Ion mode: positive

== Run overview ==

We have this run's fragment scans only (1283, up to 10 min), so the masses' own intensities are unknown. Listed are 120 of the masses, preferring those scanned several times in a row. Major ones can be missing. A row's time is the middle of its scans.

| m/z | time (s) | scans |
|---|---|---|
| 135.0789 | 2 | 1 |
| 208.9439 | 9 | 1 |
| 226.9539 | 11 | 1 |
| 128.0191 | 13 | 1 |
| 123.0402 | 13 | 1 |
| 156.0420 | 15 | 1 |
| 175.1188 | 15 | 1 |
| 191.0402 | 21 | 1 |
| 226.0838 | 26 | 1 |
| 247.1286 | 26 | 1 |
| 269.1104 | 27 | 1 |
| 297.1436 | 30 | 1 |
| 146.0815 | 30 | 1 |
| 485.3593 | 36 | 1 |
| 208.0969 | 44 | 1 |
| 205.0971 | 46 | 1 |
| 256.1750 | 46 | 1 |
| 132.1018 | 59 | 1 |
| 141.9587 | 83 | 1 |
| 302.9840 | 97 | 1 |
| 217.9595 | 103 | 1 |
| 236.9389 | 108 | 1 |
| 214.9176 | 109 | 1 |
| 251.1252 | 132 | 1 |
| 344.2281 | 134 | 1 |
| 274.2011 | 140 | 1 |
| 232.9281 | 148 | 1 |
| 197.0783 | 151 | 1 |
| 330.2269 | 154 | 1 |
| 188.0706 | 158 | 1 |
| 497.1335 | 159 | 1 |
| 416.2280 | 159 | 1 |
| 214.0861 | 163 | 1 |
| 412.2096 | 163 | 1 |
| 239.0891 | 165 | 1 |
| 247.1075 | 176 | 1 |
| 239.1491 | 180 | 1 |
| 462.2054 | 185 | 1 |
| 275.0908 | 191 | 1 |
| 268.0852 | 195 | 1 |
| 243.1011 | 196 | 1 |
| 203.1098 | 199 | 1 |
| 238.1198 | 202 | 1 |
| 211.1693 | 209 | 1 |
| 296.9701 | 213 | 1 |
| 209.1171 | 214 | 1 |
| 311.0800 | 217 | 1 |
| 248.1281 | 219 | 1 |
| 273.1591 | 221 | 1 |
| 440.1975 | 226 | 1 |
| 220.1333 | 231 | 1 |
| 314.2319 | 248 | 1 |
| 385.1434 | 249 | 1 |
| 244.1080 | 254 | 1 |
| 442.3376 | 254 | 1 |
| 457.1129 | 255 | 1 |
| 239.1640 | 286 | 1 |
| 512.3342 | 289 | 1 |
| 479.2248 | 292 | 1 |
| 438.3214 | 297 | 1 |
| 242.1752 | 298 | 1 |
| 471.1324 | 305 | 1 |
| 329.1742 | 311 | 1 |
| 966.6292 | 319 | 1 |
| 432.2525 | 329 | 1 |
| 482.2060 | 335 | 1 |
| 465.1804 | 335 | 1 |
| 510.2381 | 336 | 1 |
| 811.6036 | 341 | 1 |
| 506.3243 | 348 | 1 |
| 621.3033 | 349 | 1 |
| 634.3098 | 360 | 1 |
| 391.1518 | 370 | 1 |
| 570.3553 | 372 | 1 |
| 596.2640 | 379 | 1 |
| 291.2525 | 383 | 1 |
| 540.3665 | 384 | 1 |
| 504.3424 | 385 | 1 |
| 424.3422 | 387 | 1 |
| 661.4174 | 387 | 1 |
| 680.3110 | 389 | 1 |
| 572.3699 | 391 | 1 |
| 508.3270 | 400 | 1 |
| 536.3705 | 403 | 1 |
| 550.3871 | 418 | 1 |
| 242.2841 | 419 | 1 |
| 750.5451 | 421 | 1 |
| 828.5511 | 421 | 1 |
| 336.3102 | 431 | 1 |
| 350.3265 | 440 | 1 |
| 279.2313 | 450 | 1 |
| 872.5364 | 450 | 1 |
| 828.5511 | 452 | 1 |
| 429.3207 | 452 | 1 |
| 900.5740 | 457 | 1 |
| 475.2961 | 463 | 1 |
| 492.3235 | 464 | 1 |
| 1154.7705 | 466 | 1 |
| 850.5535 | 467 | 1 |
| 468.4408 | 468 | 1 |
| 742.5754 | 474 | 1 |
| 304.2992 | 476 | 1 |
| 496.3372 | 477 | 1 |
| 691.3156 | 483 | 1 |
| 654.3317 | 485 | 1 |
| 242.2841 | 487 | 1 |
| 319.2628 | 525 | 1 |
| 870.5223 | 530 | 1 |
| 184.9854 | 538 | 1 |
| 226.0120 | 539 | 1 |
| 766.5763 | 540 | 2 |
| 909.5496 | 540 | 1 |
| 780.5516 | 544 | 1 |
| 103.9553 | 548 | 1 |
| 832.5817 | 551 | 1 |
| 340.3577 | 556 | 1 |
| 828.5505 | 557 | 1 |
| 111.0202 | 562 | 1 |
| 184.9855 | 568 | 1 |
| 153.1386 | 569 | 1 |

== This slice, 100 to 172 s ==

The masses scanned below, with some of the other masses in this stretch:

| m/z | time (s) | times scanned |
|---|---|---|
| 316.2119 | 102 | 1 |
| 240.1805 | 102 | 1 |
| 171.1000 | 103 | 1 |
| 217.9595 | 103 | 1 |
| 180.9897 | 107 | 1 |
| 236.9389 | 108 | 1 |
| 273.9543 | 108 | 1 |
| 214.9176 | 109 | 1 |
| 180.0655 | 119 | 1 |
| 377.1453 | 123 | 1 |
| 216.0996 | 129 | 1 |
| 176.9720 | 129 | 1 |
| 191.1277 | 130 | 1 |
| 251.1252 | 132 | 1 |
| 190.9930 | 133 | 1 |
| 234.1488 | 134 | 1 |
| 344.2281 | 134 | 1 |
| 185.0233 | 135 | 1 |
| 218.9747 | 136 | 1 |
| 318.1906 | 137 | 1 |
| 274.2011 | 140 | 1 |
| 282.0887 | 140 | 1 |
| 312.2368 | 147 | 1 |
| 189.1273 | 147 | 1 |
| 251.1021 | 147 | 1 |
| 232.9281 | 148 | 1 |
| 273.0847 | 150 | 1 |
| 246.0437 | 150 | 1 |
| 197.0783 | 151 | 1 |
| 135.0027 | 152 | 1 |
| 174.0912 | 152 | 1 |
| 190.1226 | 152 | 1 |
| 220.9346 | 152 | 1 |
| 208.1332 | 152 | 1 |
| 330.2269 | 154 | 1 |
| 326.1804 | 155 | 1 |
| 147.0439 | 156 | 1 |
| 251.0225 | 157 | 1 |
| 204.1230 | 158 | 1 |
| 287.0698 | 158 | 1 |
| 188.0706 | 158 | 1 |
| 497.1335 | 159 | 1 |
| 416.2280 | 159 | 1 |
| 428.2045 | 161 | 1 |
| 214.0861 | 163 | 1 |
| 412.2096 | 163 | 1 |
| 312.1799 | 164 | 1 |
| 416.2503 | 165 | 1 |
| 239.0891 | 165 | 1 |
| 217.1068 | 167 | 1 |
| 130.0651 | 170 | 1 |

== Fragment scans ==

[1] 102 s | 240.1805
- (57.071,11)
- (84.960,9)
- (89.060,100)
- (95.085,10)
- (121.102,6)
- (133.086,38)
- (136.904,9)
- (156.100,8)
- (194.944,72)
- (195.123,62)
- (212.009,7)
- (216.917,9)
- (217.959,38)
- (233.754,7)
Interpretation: Likely formula C10H22O5 ([M+NH4]+, ion C10H26NO5+). Class: Organooxygen compounds.
Chance of each structure for C10H22O5 [M+NH4]+:
- 3,6,9,12-Tetraoxatetradecan-1-ol, CCOCCOCCOCCOCCO: 0.48
- something else: 0.52
Peaks:
- m/z 195.123 C8H19O5+ (C2H7N lost)
- m/z 121.102 C9H13+
- m/z 95.085 C7H11+
- m/z 89.060 C4H9O2+
- m/z 57.071 C4H9+

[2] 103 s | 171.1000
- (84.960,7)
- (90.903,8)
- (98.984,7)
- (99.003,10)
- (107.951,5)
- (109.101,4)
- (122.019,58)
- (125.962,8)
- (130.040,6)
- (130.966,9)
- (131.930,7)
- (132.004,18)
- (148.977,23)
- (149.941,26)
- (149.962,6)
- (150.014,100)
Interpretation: Ion formula probably C7H16NaO3+. Another ion of the same compound would help confirm this. Much of the strong signal is not assigned to this ion.

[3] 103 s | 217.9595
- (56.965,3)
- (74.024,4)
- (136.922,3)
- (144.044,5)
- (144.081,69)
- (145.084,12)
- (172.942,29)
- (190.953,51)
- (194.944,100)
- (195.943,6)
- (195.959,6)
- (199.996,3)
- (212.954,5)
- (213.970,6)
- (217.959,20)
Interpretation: Reads as inorganic or metal-containing ion. This scan alone may not settle the call.

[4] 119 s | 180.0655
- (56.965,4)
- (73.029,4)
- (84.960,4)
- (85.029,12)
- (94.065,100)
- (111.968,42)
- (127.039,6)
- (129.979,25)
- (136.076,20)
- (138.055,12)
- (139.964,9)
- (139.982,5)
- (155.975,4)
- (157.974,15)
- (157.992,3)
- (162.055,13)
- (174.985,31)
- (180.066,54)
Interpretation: [M+H]+ of C9H9NO3, probably 4-Acetamidobenzoic acid, CC(=O)Nc1ccc(C(=O)O)cc1. Class: Benzene and substituted derivatives.
Chance of each structure for C9H9NO3 [M+H]+:
- 4-Acetamidobenzoic acid, CC(=O)Nc1ccc(C(=O)O)cc1: 0.85
- something else: 0.15
Peaks:
- m/z 180.066 C9H10NO3+ precursor
- m/z 162.055 C9H8NO2+ (H2O lost)
- m/z 138.055 C7H8NO2+ (C2H2O lost)
- m/z 136.076 C8H10NO+ (CO2 lost)
- m/z 127.039 C6H7O3+ (C3H3N lost)
- m/z 94.065 C6H8N+ (C3H2O3 lost)
- m/z 85.029 C4H5O2+ (C5H5NO lost)

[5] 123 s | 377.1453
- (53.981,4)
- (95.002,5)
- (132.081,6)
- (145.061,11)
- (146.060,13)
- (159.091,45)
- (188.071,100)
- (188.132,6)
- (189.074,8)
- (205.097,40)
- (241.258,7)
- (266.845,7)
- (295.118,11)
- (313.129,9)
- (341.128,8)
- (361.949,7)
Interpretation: Likely NC(CC(=O)O)C(=O)NCC(=O)NC(Cc1c[nH]c2ccccc12)C(=O)O or a close isomer (C17H20N4O6, [M+H]+).
Peaks:
- m/z 313.129 C16H17N4O3+ (CH2O2 + H2O lost)
- m/z 205.097 C11H13N2O2+ (C6H8N2O4 lost)
- m/z 188.071 C11H10NO2+ (C6H11N3O4 lost)
- m/z 159.091 C10H11N2+
- m/z 146.060 C9H8NO+
- m/z 145.061 C5H9N2O3+
- m/z 132.081 C9H10N+

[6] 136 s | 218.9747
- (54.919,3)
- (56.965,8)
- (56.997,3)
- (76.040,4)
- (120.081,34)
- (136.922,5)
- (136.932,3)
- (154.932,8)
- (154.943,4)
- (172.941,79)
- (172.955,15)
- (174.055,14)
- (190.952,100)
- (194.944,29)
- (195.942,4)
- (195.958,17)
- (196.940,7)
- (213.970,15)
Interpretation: Reads as inorganic or metal-containing ion.

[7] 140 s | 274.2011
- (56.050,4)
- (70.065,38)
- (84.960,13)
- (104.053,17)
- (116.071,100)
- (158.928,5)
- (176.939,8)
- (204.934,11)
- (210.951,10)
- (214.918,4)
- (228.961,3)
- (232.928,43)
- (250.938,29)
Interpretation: Likely formula C14H27NO4 ([M+H]+, ion C14H28NO4+). This scan alone may not settle the call.
Peaks:
- m/z 116.071 C5H10NO2+ (C9H18O2 lost)
- m/z 70.065 C4H8N+

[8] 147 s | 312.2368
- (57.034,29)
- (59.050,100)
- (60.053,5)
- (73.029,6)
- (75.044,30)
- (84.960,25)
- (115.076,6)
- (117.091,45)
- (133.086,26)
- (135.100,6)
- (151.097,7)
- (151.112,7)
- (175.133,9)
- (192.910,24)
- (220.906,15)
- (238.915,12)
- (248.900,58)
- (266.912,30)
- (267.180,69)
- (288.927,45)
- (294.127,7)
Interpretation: Ion formula probably C14H34NO6+.
Peaks:
- m/z 267.180 C12H27O6+ (C2H7N lost)
- m/z 151.112 C10H15O+
- m/z 151.097 C6H15O4+ (C8H19NO2 lost)
- m/z 133.086 C6H13O3+
- m/z 117.091 C6H13O2+
- m/z 115.076 C6H11O2+
- m/z 75.044 C3H7O2+
- m/z 73.029 C3H5O2+
- m/z 59.050 C3H7O+
- m/z 57.034 C3H5O+

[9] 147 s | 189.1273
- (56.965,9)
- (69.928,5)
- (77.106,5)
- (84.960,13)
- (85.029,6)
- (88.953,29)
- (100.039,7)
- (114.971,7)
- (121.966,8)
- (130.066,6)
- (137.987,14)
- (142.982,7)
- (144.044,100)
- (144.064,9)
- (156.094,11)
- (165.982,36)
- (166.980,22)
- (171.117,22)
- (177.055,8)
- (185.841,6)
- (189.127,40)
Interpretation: Ion formula probably C13H17O+. This scan alone may not settle the call. Much of the strong signal is not assigned to this ion.

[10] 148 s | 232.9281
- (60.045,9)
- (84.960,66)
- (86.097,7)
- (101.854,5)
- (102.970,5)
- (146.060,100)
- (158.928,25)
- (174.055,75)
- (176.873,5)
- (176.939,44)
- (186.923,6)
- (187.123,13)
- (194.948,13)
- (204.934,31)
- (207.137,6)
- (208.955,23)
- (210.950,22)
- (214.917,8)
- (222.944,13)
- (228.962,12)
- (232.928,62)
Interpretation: Reads as inorganic or metal-containing ion. This scan alone may not settle the call.

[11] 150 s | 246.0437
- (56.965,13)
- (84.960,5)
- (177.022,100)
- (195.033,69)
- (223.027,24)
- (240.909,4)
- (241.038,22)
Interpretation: Likely calcium adduct ion: CaC11H12NO3+.

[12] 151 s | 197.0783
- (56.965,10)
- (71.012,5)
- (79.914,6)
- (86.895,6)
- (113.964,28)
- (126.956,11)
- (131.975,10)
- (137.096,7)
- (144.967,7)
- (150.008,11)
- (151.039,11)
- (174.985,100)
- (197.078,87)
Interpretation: Reads as inorganic or metal-containing ion.

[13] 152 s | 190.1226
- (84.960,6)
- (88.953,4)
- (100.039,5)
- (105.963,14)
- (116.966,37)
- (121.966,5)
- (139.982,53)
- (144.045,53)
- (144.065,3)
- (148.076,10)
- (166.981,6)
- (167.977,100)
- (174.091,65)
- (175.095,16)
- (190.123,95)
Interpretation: Ion formula probably C12H16NO+. Another ion of the same compound would help confirm this. Much of the strong signal is not assigned to this ion.

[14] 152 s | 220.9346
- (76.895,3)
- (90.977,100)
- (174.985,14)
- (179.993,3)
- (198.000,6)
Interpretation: Reads as inorganic or metal-containing ion. This scan alone may not settle the call.

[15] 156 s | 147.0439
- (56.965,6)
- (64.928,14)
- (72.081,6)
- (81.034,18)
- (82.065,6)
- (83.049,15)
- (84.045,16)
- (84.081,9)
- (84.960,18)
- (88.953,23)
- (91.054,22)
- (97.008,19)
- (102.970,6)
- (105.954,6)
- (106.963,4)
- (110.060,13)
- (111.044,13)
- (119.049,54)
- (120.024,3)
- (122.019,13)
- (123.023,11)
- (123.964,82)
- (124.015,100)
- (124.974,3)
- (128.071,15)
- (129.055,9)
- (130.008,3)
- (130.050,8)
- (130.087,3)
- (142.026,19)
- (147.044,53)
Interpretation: Composition C9H7O2+; not identified further. Much of the strong signal is not assigned to this ion.

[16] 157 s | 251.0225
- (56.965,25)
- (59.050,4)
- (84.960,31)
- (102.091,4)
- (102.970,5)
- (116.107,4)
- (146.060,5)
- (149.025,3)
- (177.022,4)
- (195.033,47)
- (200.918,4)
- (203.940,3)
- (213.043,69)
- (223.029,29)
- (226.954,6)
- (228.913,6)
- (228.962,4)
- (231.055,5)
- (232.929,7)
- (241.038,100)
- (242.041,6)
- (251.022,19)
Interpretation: Likely calcium adduct ion: CaC10H11O5+.

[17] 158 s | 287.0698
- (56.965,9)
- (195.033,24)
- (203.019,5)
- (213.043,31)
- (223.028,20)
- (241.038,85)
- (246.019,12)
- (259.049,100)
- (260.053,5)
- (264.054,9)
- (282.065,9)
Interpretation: Reads as metal adduct ion.

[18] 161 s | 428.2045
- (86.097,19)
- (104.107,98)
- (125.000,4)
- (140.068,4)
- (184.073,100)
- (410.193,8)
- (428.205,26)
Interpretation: Likely the lipid LPC 9:1;O2 (C17H34NO9P, [M+H]+).
Peaks:
- m/z 428.205 C17H35NO9P+ precursor
- m/z 410.193 C17H33NO8P+ (H2O lost)
- m/z 184.073 C5H15NO4P+
- m/z 125.000 C2H6O4P+
- m/z 104.107 C5H14NO+
- m/z 86.097 C5H12N+

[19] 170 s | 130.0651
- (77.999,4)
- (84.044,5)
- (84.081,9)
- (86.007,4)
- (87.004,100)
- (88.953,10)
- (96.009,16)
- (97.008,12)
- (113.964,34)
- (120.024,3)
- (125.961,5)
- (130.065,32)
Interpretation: Ion formula probably C9H8N+. Another ion of the same compound would help confirm this. Much of the strong signal is not assigned to this ion.

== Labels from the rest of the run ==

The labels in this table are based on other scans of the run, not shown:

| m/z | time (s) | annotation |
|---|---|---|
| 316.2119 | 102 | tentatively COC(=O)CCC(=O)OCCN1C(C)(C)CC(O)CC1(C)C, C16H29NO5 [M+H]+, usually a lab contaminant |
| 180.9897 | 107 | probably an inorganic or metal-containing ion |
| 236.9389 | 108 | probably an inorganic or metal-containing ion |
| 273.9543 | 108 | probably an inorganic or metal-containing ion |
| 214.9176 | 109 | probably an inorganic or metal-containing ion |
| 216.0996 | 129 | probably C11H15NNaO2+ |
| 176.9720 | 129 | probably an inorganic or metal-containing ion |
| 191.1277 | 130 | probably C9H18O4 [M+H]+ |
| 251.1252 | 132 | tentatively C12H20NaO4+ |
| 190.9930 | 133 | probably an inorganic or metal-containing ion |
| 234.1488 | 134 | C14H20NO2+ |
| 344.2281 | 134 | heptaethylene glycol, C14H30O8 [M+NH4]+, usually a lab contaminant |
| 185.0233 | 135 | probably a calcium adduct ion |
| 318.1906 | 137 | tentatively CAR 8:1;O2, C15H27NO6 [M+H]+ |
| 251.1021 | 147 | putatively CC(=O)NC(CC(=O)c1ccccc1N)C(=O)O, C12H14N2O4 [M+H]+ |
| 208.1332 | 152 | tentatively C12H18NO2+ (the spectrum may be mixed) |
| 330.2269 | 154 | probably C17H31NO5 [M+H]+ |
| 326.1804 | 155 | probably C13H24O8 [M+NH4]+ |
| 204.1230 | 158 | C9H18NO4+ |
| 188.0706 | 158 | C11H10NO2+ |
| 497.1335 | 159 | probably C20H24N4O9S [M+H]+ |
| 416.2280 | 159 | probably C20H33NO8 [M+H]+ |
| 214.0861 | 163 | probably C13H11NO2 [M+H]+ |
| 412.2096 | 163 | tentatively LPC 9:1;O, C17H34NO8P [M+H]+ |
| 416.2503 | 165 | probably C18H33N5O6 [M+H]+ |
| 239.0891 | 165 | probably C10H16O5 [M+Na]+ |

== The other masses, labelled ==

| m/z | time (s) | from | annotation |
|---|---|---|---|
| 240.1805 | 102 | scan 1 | probably C10H22O5 [M+NH4]+ |
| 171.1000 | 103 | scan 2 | tentatively C7H16NaO3+ (the spectrum may be mixed) |
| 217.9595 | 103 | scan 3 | probably an inorganic or metal-containing ion |
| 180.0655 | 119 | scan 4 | likely 4-Acetamidobenzoic acid, C9H9NO3 [M+H]+ |
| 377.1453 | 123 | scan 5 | likely NC(CC(=O)O)C(=O)NCC(=O)NC(Cc1c[nH]c2ccccc12)C(=O)O or an isomer, C17H20N4O6 [M+H]+ |
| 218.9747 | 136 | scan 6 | probably an inorganic or metal-containing ion |
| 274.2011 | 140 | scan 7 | probably C14H27NO4 [M+H]+ |
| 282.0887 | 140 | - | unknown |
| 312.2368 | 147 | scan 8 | tentatively C14H34NO6+ |
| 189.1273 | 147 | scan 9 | tentatively C13H17O+ (the spectrum may be mixed) |
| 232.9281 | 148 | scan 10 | probably an inorganic or metal-containing ion |
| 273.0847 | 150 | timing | probably [M+Na]+ of the molecule that gives 251.1021 (putatively CC(=O)NC(CC(=O)c1ccccc1N)C(=O)O) |
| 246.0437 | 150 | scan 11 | probably a calcium adduct ion |
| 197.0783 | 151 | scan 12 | probably an inorganic or metal-containing ion |
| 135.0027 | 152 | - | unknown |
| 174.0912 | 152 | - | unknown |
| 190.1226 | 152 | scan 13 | tentatively C12H16NO+ (the spectrum may be mixed) |
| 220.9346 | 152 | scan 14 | probably an inorganic or metal-containing ion |
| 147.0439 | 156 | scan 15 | probably C9H7O2+ (the spectrum may be mixed) |
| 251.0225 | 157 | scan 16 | probably a calcium adduct ion |
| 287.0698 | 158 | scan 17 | probably a metal adduct ion |
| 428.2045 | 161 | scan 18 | likely LPC 9:1;O2, C17H34NO9P [M+H]+ |
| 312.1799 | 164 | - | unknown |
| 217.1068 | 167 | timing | probably [M+H]+ of the molecule that gives 239.0891 (C10H16O5) |
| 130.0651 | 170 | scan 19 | tentatively C9H8N+ (the spectrum may be mixed) |

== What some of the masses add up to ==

- At 147 s, 2 masses probably come from one molecule, putatively CC(=O)NC(CC(=O)c1ccccc1N)C(=O)O (C12H14N2O4): 251.1021 [M+H]+ and 273.0847 [M+Na]+.
- At 165 s, 2 masses probably come from one molecule, C10H16O5: 239.0891 [M+Na]+ and 217.1068 [M+H]+.